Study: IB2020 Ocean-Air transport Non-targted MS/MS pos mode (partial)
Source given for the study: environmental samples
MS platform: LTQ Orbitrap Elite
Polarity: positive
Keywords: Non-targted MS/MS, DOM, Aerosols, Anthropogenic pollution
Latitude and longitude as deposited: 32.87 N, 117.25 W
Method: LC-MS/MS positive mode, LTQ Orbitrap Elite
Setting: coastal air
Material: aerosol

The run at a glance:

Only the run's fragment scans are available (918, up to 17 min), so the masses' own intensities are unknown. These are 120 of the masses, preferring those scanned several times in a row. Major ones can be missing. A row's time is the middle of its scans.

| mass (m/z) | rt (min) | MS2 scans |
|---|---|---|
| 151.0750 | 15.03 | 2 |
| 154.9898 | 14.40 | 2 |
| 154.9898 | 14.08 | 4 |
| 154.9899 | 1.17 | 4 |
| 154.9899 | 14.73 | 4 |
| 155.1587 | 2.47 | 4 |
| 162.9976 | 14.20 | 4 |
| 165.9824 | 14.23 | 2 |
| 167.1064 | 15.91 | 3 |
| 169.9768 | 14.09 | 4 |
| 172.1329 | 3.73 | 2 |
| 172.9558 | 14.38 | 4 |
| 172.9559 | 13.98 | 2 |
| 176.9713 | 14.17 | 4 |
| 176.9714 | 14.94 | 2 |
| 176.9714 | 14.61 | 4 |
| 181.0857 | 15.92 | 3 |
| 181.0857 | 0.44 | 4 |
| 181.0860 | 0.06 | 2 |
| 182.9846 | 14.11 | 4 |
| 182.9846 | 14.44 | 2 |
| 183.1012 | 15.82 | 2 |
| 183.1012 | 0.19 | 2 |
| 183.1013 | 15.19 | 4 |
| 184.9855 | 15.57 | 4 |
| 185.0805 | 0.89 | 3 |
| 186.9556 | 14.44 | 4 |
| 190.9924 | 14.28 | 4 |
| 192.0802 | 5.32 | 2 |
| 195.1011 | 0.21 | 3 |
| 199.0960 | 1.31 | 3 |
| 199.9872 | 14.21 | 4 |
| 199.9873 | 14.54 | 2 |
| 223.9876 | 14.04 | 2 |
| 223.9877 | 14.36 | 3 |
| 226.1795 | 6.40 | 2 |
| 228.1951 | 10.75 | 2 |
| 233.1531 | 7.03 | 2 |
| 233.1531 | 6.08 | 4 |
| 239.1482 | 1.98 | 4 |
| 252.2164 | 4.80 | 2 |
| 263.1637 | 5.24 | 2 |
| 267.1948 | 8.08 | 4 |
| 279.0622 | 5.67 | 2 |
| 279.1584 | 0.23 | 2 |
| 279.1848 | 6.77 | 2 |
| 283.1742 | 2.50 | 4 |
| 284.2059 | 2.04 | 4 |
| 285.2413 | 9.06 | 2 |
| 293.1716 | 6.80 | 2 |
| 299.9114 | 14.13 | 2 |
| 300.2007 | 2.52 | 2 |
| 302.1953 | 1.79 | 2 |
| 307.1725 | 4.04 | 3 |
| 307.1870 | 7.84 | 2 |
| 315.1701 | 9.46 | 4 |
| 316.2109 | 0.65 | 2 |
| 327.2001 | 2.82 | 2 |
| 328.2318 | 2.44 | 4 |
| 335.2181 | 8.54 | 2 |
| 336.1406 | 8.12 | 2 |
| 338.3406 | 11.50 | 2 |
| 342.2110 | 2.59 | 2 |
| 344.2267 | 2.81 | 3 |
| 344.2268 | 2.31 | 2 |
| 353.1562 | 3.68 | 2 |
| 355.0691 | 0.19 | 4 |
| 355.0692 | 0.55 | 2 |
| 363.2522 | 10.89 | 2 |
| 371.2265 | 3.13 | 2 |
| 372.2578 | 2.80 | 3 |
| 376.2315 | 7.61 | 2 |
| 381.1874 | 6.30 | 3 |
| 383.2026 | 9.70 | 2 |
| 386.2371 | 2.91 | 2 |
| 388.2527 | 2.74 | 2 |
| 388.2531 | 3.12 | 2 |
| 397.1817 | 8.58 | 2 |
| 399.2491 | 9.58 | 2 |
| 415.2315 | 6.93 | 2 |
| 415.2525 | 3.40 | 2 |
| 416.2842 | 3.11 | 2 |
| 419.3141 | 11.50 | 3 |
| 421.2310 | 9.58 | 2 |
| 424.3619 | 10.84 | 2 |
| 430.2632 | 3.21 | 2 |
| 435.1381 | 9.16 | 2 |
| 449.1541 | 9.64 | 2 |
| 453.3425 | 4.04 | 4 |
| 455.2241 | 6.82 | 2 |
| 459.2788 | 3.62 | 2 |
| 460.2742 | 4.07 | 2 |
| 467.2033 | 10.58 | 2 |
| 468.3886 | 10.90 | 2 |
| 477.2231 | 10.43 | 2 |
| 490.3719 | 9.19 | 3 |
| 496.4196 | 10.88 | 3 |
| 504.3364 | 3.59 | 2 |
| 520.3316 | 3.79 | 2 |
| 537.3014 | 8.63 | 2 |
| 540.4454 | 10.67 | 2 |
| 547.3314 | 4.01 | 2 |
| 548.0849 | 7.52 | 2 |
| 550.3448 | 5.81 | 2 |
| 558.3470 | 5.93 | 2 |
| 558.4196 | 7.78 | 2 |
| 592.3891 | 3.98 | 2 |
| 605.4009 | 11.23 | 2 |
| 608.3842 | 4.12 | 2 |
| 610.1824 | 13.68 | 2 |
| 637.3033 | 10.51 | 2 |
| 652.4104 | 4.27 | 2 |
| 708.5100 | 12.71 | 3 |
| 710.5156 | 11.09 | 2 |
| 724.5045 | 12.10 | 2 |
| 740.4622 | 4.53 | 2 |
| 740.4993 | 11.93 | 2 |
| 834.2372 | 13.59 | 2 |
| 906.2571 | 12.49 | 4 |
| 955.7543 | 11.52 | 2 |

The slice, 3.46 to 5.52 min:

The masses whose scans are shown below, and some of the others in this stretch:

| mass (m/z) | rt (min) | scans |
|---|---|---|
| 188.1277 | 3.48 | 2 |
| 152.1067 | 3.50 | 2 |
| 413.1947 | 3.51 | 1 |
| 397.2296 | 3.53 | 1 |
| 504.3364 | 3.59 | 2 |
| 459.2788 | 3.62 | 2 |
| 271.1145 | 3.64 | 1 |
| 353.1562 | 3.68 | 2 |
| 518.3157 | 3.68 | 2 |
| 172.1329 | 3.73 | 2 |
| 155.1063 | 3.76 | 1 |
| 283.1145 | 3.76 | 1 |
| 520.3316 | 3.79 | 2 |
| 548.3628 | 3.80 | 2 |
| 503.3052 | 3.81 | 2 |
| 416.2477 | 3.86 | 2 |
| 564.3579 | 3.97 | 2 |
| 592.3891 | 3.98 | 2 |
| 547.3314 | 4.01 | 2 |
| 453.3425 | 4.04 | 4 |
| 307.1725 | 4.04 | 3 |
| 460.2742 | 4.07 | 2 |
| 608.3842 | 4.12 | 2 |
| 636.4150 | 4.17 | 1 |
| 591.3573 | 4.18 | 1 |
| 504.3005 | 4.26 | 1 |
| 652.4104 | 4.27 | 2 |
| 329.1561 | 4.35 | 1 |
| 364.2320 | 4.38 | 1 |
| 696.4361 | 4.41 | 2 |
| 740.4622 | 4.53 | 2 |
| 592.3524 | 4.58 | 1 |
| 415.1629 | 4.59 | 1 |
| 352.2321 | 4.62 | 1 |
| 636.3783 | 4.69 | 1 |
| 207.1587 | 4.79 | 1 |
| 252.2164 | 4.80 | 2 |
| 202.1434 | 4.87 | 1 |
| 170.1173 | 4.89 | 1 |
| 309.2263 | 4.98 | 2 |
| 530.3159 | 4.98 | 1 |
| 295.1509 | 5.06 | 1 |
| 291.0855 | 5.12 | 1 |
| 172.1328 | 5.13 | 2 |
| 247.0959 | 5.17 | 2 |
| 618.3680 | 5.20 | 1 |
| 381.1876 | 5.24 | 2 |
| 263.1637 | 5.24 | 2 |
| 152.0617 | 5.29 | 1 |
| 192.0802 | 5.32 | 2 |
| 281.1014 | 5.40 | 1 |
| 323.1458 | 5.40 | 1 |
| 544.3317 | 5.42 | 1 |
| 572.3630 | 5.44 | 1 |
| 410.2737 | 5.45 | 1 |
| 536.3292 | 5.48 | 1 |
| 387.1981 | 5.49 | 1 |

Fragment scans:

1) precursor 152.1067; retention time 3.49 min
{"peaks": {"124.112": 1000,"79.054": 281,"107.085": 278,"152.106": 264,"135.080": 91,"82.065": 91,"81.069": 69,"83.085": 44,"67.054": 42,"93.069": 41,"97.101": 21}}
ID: Ion formula C9H14NO+; adduct and structure open. Confidence 1.00.
Peak assignments:
- 67.054: C5H7+
- 79.054: C6H7+
- 81.069: C6H9+
- 82.065: C5H8N+
- 83.085: C6H11+
- 93.069: C7H9+
- 107.085: C8H11+
- 124.112: C8H14N+
- 135.080: C9H11O+
- 152.106: C9H14NO+ precursor

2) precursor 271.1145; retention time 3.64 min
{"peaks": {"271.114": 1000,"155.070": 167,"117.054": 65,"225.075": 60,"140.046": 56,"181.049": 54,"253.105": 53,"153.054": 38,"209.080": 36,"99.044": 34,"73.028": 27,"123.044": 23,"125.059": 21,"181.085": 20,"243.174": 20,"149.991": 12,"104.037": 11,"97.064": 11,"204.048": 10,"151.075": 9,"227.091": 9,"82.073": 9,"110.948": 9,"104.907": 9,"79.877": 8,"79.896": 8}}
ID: Tentative composition C11H20NaO6+. This ion alone may not settle the call. Confidence 0.61.
Peak assignments:
- 73.028: C3H5O2+
- 97.064: C6H9O+
- 99.044: C5H7O2+
- 117.054: C5H9O3+
- 123.044: C7H7O2+
- 125.059: C7H9O2+
- 140.046: C7H8O3+•
- 151.075: C9H11O2+
- 153.054: C8H9O3+
- 155.070: C8H11O3+
- 181.085: C10H13O3+
- 271.114: C11H20NaO6+ precursor

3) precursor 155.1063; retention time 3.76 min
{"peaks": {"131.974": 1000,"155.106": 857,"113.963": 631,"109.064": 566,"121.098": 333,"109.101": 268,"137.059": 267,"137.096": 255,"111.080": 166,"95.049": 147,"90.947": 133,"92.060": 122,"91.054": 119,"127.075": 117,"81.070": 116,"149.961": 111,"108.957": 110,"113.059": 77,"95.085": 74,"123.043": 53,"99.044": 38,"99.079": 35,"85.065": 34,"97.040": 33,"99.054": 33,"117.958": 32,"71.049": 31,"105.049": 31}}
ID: Ion formula C9H15O2+; adduct and structure open.

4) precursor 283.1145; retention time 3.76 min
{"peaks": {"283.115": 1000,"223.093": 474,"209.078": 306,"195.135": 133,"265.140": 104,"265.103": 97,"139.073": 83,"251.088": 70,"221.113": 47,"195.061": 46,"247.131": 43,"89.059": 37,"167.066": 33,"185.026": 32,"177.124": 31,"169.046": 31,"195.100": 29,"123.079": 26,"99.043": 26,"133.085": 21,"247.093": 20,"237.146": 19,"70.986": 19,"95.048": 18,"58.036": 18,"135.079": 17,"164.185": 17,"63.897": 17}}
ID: C12H20NaO6+; most likely C12H20O6 as [M+Na]+. No structure assigned. Confidence 0.97.
Peak assignments:
- 89.059: C4H9O2+
- 99.043: C5H7O2+
- 123.079: C8H11O+
- 133.085: C6H13O3+
- 139.073: C6H12NaO2+
- 169.046: C6H10NaO4+
- 177.124: C10H18NaO+
- 195.061: C8H12NaO4+
- 195.135: C10H20NaO2+
- 209.078: C9H14NaO4+
- 221.113: C11H18NaO3+
- 223.093: C10H16NaO4+
- 251.088: C11H16NaO5+
- 265.103: C12H18NaO5+
- 283.115: C12H20NaO6+ precursor

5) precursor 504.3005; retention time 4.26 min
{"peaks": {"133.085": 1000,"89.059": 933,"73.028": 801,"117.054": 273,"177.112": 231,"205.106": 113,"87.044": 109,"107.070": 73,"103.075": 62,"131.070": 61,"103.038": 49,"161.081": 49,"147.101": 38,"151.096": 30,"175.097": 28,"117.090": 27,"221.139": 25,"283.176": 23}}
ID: C21H46NO12+; most likely C21H42O12 as [M+NH4]+. No structure assigned. Confidence 0.92. Class: Carboxylic acids and derivatives.
Peak assignments:
- 73.028: C3H5O2+
- 87.044: C4H7O2+
- 89.059: C4H9O2+
- 103.038: C4H7O3+
- 103.075: C5H11O2+
- 107.070: C4H11O3+
- 117.054: C5H9O3+
- 131.070: C6H11O3+
- 133.085: C6H13O3+
- 161.081: C7H13O4+
- 177.112: C8H17O4+
- 205.106: C9H17O5+

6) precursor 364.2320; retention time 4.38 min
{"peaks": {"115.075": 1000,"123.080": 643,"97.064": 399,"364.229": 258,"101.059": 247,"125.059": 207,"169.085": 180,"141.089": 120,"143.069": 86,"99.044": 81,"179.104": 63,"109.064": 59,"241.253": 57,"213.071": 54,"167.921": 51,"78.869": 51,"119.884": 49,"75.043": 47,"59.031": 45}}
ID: C17H34NO7+; most likely C17H30O7 as [M+NH4]+. No structure assigned. Confidence 0.75.
Peak assignments:
- 75.043: C3H7O2+
- 97.064: C6H9O+
- 99.044: C5H7O2+
- 101.059: C5H9O2+
- 109.064: C7H9O+
- 115.075: C6H11O2+
- 123.080: C8H11O+
- 125.059: C7H9O2+
- 141.089: C8H13O2+
- 143.069: C7H11O3+
- 169.085: C9H13O3+
- 364.229: C17H34NO7+ precursor

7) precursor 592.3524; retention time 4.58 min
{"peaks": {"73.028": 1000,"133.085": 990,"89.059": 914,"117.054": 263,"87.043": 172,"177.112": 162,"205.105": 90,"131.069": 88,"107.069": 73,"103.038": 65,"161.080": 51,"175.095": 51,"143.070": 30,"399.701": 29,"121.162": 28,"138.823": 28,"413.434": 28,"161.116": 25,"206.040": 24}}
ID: C25H54NO14+; most likely C25H50O14 as [M+NH4]+. No structure assigned. Confidence 0.98.
Structure candidates for C25H50O14 [M+NH4]+, most likely first:
- 0.19 O=COCCOCCOCCOCCOCCOCCOCCOCCOCCOCCOCCOCCO (in silico)
- 0.05 COC(=O)COCCOCCOCCOCCOCCOCCOCCOCCOCCOCCOCCO
- 0.04 O=C(O)CCOCCOCCOCCOCCOCCOCCOCCOCCOCCOCCOCCO
- 0.72 other
Peak assignments:
- 73.028: C3H5O2+
- 87.043: C4H7O2+
- 89.059: C4H9O2+
- 103.038: C4H7O3+
- 107.069: C4H11O3+
- 117.054: C5H9O3+
- 131.069: C6H11O3+
- 133.085: C6H13O3+
- 161.080: C7H13O4+
- 175.095: C8H15O4+
- 177.112: C8H17O4+
- 205.105: C9H17O5+

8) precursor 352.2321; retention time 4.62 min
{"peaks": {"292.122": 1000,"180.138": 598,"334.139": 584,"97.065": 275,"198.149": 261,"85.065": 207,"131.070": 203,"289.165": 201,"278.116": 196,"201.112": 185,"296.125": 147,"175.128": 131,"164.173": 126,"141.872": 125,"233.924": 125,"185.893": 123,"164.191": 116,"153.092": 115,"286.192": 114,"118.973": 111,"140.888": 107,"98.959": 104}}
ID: Low-mass fragments fit 131.070 C6H11O3+, 85.065 C5H9O+. No formula scored well. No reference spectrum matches.

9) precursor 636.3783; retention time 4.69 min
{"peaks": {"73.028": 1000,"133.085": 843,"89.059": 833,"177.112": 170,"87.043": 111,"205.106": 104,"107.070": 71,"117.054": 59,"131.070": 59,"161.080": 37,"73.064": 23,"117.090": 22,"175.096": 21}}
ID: C27H58NO15+; most likely C27H54O15 as [M+NH4]+. No structure assigned. Confidence 0.98. Class: Carboxylic acids and derivatives.
Structure candidates for C27H54O15 [M+NH4]+, most likely first:
- 0.16 O=C(O)CCOCCOCCOCCOCCOCCOCCOCCOCCOCCOCCOCCOCCO
- 0.11 O=COCCOCCOCCOCCOCCOCCOCCOCCOCCOCCOCCOCCOCCO (in silico)
- 0.07 COC(=O)COCCOCCOCCOCCOCCOCCOCCOCCOCCOCCOCCOCCO
- 0.66 other
Peak assignments:
- 73.028: C3H5O2+
- 87.043: C4H7O2+
- 89.059: C4H9O2+
- 107.070: C4H11O3+
- 117.054: C5H9O3+
- 131.070: C6H11O3+
- 133.085: C6H13O3+
- 177.112: C8H17O4+
- 205.106: C9H17O5+

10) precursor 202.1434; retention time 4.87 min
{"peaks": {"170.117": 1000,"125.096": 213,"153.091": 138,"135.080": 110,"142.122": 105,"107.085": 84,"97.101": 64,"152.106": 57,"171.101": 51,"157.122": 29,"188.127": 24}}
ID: C10H20NO3+; most likely C10H19NO3 as [M+H]+. No structure assigned. Confidence 0.97.
Structure candidates for C10H19NO3 [M+H]+, most likely first:
- 0.42 methyl 9-amino-9-oxononanoate, COC(=O)CCCCCCCC(N)=O
- 0.03 10-amino-10-oxodecanoic acid, NC(=O)CCCCCCCCC(=O)O
- 0.03 8-amino-3,6-dimethyl-8-oxooctanoic acid, CC(CCC(C)CC(=O)O)CC(N)=O
- 0.52 other
Peak assignments:
- 97.101: C7H13+
- 107.085: C8H11+
- 125.096: C8H13O+
- 135.080: C9H11O+
- 142.122: C8H16NO+
- 152.106: C9H14NO+
- 153.091: C9H13O2+
- 170.117: C9H16NO2+
- 171.101: C9H15O3+

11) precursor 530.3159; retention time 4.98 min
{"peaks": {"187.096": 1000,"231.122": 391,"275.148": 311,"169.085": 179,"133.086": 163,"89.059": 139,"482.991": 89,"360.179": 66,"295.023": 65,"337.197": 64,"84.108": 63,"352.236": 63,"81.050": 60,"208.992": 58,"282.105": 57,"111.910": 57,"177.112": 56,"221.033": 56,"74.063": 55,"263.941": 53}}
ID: C23H48NO12+; most likely C23H44O12 as [M+NH4]+. No structure assigned. Confidence 0.92.
Structure candidates for C23H44O12 [M+NH4]+, most likely first:
- 0.16 O=C(O)CCCCCC(=O)OCCOCCOCCOCCOCCOCCOCCOCCO (in silico)
- 0.84 other
Peak assignments:
- 89.059: C4H9O2+
- 133.086: C6H13O3+
- 169.085: C9H13O3+
- 177.112: C8H17O4+
- 187.096: C9H15O4+
- 208.992: C5H5O9+
- 231.122: C11H19O5+
- 275.148: C13H23O6+

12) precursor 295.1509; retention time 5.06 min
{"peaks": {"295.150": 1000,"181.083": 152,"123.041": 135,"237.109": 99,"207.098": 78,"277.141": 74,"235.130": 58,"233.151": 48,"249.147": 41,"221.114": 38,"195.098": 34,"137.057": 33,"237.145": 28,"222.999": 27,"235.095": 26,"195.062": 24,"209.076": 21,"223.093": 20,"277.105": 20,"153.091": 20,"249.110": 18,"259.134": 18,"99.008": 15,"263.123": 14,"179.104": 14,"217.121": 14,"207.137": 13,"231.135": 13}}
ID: Tentative composition C14H24NaO5+. This scan alone may not settle the call. Confidence 0.73.
Peak assignments:
- 123.041: C5H8NaO2+
- 137.057: C6H10NaO2+
- 153.091: C9H13O2+
- 179.104: C9H16NaO2+
- 181.083: C8H14NaO3+
- 195.062: C8H12NaO4+
- 195.098: C9H16NaO3+
- 207.098: C10H16NaO3+
- 207.137: C13H19O2+
- 217.121: C14H17O2+
- 221.114: C11H18NaO3+
- 223.093: C10H16NaO4+
- 231.135: C13H20NaO2+
- 233.151: C13H22NaO2+
- 235.130: C12H20NaO3+
- 237.109: C11H18NaO4+
- 237.145: C12H22NaO3+
- 295.150: C14H24NaO5+ precursor

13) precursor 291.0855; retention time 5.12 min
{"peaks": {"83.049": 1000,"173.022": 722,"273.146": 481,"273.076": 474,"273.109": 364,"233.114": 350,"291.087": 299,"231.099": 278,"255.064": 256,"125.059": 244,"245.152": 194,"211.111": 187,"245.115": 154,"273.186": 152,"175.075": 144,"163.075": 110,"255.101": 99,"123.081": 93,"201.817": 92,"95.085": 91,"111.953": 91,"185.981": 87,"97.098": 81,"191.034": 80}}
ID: Tentative composition C15H15O6+. This scan alone may not settle the call.

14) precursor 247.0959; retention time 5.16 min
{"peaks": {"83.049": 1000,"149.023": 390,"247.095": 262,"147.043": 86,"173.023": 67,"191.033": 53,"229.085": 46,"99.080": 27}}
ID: C14H15O4+; most likely C14H14O4 as [M+H]+. No structure assigned. Confidence 0.98.
Peak assignments:
- 83.049: C5H7O+
- 147.043: C9H7O2+
- 149.023: C8H5O3+
- 191.033: C10H7O4+
- 229.085: C14H13O3+
- 247.095: C14H15O4+ precursor

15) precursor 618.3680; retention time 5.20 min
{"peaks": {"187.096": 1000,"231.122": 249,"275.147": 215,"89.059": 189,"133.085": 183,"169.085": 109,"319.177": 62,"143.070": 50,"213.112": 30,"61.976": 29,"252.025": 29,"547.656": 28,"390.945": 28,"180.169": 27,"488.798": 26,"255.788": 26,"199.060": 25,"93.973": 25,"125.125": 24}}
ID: C27H56NO14+; most likely C27H52O14 as [M+NH4]+. No structure assigned. Confidence 0.94.
Structure candidates for C27H52O14 [M+NH4]+, most likely first:
- 0.16 O=C(O)CCCCCC(=O)OCCOCCOCCOCCOCCOCCOCCOCCOCCOCCO (in silico)
- 0.84 other
Peak assignments:
- 89.059: C4H9O2+
- 133.085: C6H13O3+
- 143.070: C7H11O3+
- 169.085: C9H13O3+
- 187.096: C9H15O4+
- 231.122: C11H19O5+
- 275.147: C13H23O6+

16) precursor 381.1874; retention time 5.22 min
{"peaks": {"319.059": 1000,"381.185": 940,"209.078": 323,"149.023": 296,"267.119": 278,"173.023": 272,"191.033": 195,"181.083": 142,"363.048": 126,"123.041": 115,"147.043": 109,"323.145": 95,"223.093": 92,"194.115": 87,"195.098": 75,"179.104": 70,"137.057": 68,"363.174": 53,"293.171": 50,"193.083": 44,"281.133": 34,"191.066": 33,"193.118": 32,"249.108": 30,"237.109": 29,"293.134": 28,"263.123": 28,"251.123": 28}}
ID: C18H30NaO7+; most likely C18H30O7 as [M+Na]+. No structure assigned. This scan alone may not settle the call. Confidence 0.88.
Peak assignments:
- 123.041: C5H8NaO2+
- 137.057: C6H10NaO2+
- 147.043: C9H7O2+
- 149.023: C8H5O3+
- 179.104: C9H16NaO2+
- 181.083: C8H14NaO3+
- 191.033: C10H7O4+
- 193.083: C9H14NaO3+
- 195.098: C9H16NaO3+
- 209.078: C9H14NaO4+
- 223.093: C10H16NaO4+
- 267.119: C12H20NaO5+
- 293.171: C15H26NaO4+
- 323.145: C15H24NaO6+
- 381.185: C18H30NaO7+ precursor

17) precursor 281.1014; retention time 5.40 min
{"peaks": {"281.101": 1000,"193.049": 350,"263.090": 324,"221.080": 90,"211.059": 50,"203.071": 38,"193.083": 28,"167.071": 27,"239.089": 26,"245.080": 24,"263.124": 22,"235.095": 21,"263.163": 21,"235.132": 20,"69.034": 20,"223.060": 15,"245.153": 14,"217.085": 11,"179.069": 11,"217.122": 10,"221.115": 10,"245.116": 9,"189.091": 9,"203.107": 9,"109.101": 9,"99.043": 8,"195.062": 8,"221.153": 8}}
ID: C14H17O6+; most likely C14H16O6 as [M+H]+. No structure assigned. Confidence 0.80.
Peak assignments:
- 69.034: C4H5O+
- 167.071: C9H11O3+
- 193.049: C10H9O4+
- 211.059: C10H11O5+
- 221.080: C12H13O4+
- 223.060: C11H11O5+
- 235.095: C13H15O4+
- 245.080: C14H13O4+
- 263.090: C14H15O5+
- 281.101: C14H17O6+ precursor

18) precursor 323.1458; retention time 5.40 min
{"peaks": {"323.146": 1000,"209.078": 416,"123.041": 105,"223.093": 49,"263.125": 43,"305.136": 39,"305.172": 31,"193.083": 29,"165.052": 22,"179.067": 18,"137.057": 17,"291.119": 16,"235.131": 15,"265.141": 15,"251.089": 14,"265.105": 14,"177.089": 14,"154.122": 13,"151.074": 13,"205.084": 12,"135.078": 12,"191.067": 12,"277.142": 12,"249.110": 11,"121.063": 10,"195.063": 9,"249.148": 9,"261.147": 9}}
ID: C15H24NaO6+; most likely C15H24O6 as [M+Na]+. No structure assigned. Confidence 0.80.
Peak assignments:
- 123.041: C5H8NaO2+
- 137.057: C6H10NaO2+
- 165.052: C7H10NaO3+
- 179.067: C8H12NaO3+
- 193.083: C9H14NaO3+
- 209.078: C9H14NaO4+
- 223.093: C10H16NaO4+
- 263.125: C13H20NaO4+
- 323.146: C15H24NaO6+ precursor

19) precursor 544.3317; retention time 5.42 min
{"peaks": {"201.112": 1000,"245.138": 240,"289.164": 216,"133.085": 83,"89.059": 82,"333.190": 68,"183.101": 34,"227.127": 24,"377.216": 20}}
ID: [M+NH4]+ of C24H46O12; best candidate, uncertain: O=C(CCCCCCC(=O)OCCOCCOCCOCCO)OCCOCCOCCOCCO. Confidence 0.61.
Structure candidates for C24H46O12 [M+NH4]+, most likely first:
- 0.61 O=C(CCCCCCC(=O)OCCOCCOCCOCCO)OCCOCCOCCOCCO
- 0.39 other
Peak assignments:
- 89.059: C4H9O2+
- 133.085: C6H13O3+
- 201.112: C10H17O4+
- 245.138: C12H21O5+
- 289.164: C14H25O6+

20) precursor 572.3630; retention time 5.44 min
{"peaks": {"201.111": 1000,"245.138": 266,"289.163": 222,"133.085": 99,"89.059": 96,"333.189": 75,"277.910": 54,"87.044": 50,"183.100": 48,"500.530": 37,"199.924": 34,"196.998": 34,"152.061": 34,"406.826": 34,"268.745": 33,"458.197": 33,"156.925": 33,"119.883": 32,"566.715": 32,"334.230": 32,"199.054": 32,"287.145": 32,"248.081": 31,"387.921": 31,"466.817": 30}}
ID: C26H54NO12+; most likely C26H50O12 as [M+NH4]+. No structure assigned. Confidence 0.89.
Peak assignments:
- 87.044: C4H7O2+
- 89.059: C4H9O2+
- 133.085: C6H13O3+
- 183.100: C10H15O3+
- 201.111: C10H17O4+
- 245.138: C12H21O5+
- 289.163: C14H25O6+

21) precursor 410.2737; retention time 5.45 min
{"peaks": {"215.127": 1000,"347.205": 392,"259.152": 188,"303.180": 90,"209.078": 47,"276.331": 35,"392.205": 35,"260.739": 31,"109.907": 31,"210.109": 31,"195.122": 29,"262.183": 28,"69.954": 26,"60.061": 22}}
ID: Candidate ion formulas, none certain: C19H40NO8+, score 0.64. If right, neutral C19H36O8, [M+NH4]+. Under C19H40NO8+: fragment formulas: 347.205 C17H31O7+, 215.127 C11H19O4+. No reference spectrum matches.

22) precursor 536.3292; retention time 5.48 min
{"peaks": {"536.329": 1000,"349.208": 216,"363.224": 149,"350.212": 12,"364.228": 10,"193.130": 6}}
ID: Tentative composition C26H47N3NaO7+. Confidence 0.67.
Peak assignments:
- 349.208: C17H30N2NaO4+
- 363.224: C18H32N2NaO4+
- 536.329: C26H47N3NaO7+ precursor

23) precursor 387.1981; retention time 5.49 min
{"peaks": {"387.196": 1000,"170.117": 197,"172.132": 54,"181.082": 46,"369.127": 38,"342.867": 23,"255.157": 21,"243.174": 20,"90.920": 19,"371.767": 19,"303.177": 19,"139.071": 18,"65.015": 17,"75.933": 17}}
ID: Mass differences fit C5H8O4 to 255.157. Low-mass fragments fit 172.132 C9H18NO2+, 170.117 C9H16NO2+. No formula scored well. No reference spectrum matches.

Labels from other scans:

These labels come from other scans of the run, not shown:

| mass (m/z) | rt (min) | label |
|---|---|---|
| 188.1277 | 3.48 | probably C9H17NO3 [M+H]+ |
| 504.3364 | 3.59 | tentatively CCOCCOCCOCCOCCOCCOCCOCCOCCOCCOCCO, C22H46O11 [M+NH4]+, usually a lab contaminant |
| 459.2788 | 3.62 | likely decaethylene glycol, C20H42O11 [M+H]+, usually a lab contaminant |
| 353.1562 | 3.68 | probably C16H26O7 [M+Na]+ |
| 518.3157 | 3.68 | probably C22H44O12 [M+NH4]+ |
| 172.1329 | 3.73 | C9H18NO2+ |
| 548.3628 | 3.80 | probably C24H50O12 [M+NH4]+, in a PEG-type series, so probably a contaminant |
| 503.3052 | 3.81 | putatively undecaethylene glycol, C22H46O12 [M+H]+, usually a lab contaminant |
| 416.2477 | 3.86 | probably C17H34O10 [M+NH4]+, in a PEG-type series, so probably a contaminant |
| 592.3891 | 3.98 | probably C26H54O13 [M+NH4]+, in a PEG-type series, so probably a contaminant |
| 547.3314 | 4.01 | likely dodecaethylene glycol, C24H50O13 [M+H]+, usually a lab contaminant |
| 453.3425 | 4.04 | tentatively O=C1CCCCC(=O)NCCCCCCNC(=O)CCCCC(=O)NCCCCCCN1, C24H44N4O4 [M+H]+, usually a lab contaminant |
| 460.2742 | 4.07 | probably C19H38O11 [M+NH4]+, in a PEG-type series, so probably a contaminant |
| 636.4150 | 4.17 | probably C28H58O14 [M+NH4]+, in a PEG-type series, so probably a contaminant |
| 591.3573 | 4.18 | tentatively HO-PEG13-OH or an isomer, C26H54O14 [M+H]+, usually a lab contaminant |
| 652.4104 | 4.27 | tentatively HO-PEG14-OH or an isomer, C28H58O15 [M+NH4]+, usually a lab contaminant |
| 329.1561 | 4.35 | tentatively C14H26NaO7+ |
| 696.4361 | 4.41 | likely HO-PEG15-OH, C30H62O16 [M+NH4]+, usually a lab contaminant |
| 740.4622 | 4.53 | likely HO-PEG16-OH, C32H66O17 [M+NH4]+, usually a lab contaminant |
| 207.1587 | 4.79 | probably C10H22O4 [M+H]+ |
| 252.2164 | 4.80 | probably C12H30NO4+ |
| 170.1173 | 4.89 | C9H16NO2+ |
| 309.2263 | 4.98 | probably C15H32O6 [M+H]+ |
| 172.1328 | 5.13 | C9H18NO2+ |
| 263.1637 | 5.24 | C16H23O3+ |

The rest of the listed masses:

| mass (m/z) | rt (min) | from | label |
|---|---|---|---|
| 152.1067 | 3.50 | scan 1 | C9H14NO+ |
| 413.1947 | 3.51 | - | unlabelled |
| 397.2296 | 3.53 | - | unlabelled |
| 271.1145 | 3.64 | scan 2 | tentatively C11H20NaO6+ |
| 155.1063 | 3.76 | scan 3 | probably C9H15O2+ |
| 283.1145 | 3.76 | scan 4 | probably C12H20O6 [M+Na]+ |
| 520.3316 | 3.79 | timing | probably [M+NH4]+ of the molecule that gives 503.3052 (putatively undecaethylene glycol), usually a lab contaminant |
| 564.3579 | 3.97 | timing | probably [M+NH4]+ of the molecule that gives 547.3314 (likely dodecaethylene glycol), usually a lab contaminant |
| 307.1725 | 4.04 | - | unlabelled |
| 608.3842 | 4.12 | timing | probably [M+NH4]+ of the molecule that gives 591.3573 (tentatively HO-PEG13-OH or an isomer), usually a lab contaminant |
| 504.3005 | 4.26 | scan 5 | probably C21H42O12 [M+NH4]+, in a PEG-type series, so probably a contaminant |
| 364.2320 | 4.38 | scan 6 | probably C17H30O7 [M+NH4]+ |
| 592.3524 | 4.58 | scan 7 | probably C25H50O14 [M+NH4]+, in a PEG-type series, so probably a contaminant |
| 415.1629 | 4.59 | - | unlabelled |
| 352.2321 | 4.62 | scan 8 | unlabelled |
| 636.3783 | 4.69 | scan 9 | probably C27H54O15 [M+NH4]+, in a PEG-type series, so probably a contaminant |
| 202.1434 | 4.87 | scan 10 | probably C10H19NO3 [M+H]+ |
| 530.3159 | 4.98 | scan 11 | probably C23H44O12 [M+NH4]+ |
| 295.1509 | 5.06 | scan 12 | tentatively C14H24NaO5+ |
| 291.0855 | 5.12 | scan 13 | tentatively C15H15O6+ |
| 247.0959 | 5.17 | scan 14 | probably C14H14O4 [M+H]+ |
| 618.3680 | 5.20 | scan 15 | probably C27H52O14 [M+NH4]+ |
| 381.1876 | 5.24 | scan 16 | probably C18H30O7 [M+Na]+ |
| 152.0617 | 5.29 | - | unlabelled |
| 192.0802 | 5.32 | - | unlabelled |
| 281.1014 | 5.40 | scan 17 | probably C14H16O6 [M+H]+ |
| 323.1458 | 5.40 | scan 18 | probably C15H24O6 [M+Na]+ |
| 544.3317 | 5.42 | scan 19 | tentatively O=C(CCCCCCC(=O)OCCOCCOCCOCCO)OCCOCCOCCOCCO, C24H46O12 [M+NH4]+, usually a lab contaminant |
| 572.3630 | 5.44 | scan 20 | probably C26H50O12 [M+NH4]+ |
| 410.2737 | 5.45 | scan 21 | unlabelled |
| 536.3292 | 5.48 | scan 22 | tentatively C26H47N3NaO7+ |
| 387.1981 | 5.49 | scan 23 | unlabelled |

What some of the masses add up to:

- At 3.81 min, 2 masses probably come from one molecule, putatively undecaethylene glycol (C22H46O12), usually a lab contaminant: 503.3052 [M+H]+ and 520.3316 [M+NH4]+.
- At 4.01 min, 2 masses probably come from one molecule, likely dodecaethylene glycol (C24H50O13), usually a lab contaminant: 547.3314 [M+H]+ and 564.3579 [M+NH4]+.
- At 4.18 min, 2 masses probably come from one molecule, tentatively HO-PEG13-OH or an isomer (C26H54O14), usually a lab contaminant: 591.3573 [M+H]+ and 608.3842 [M+NH4]+.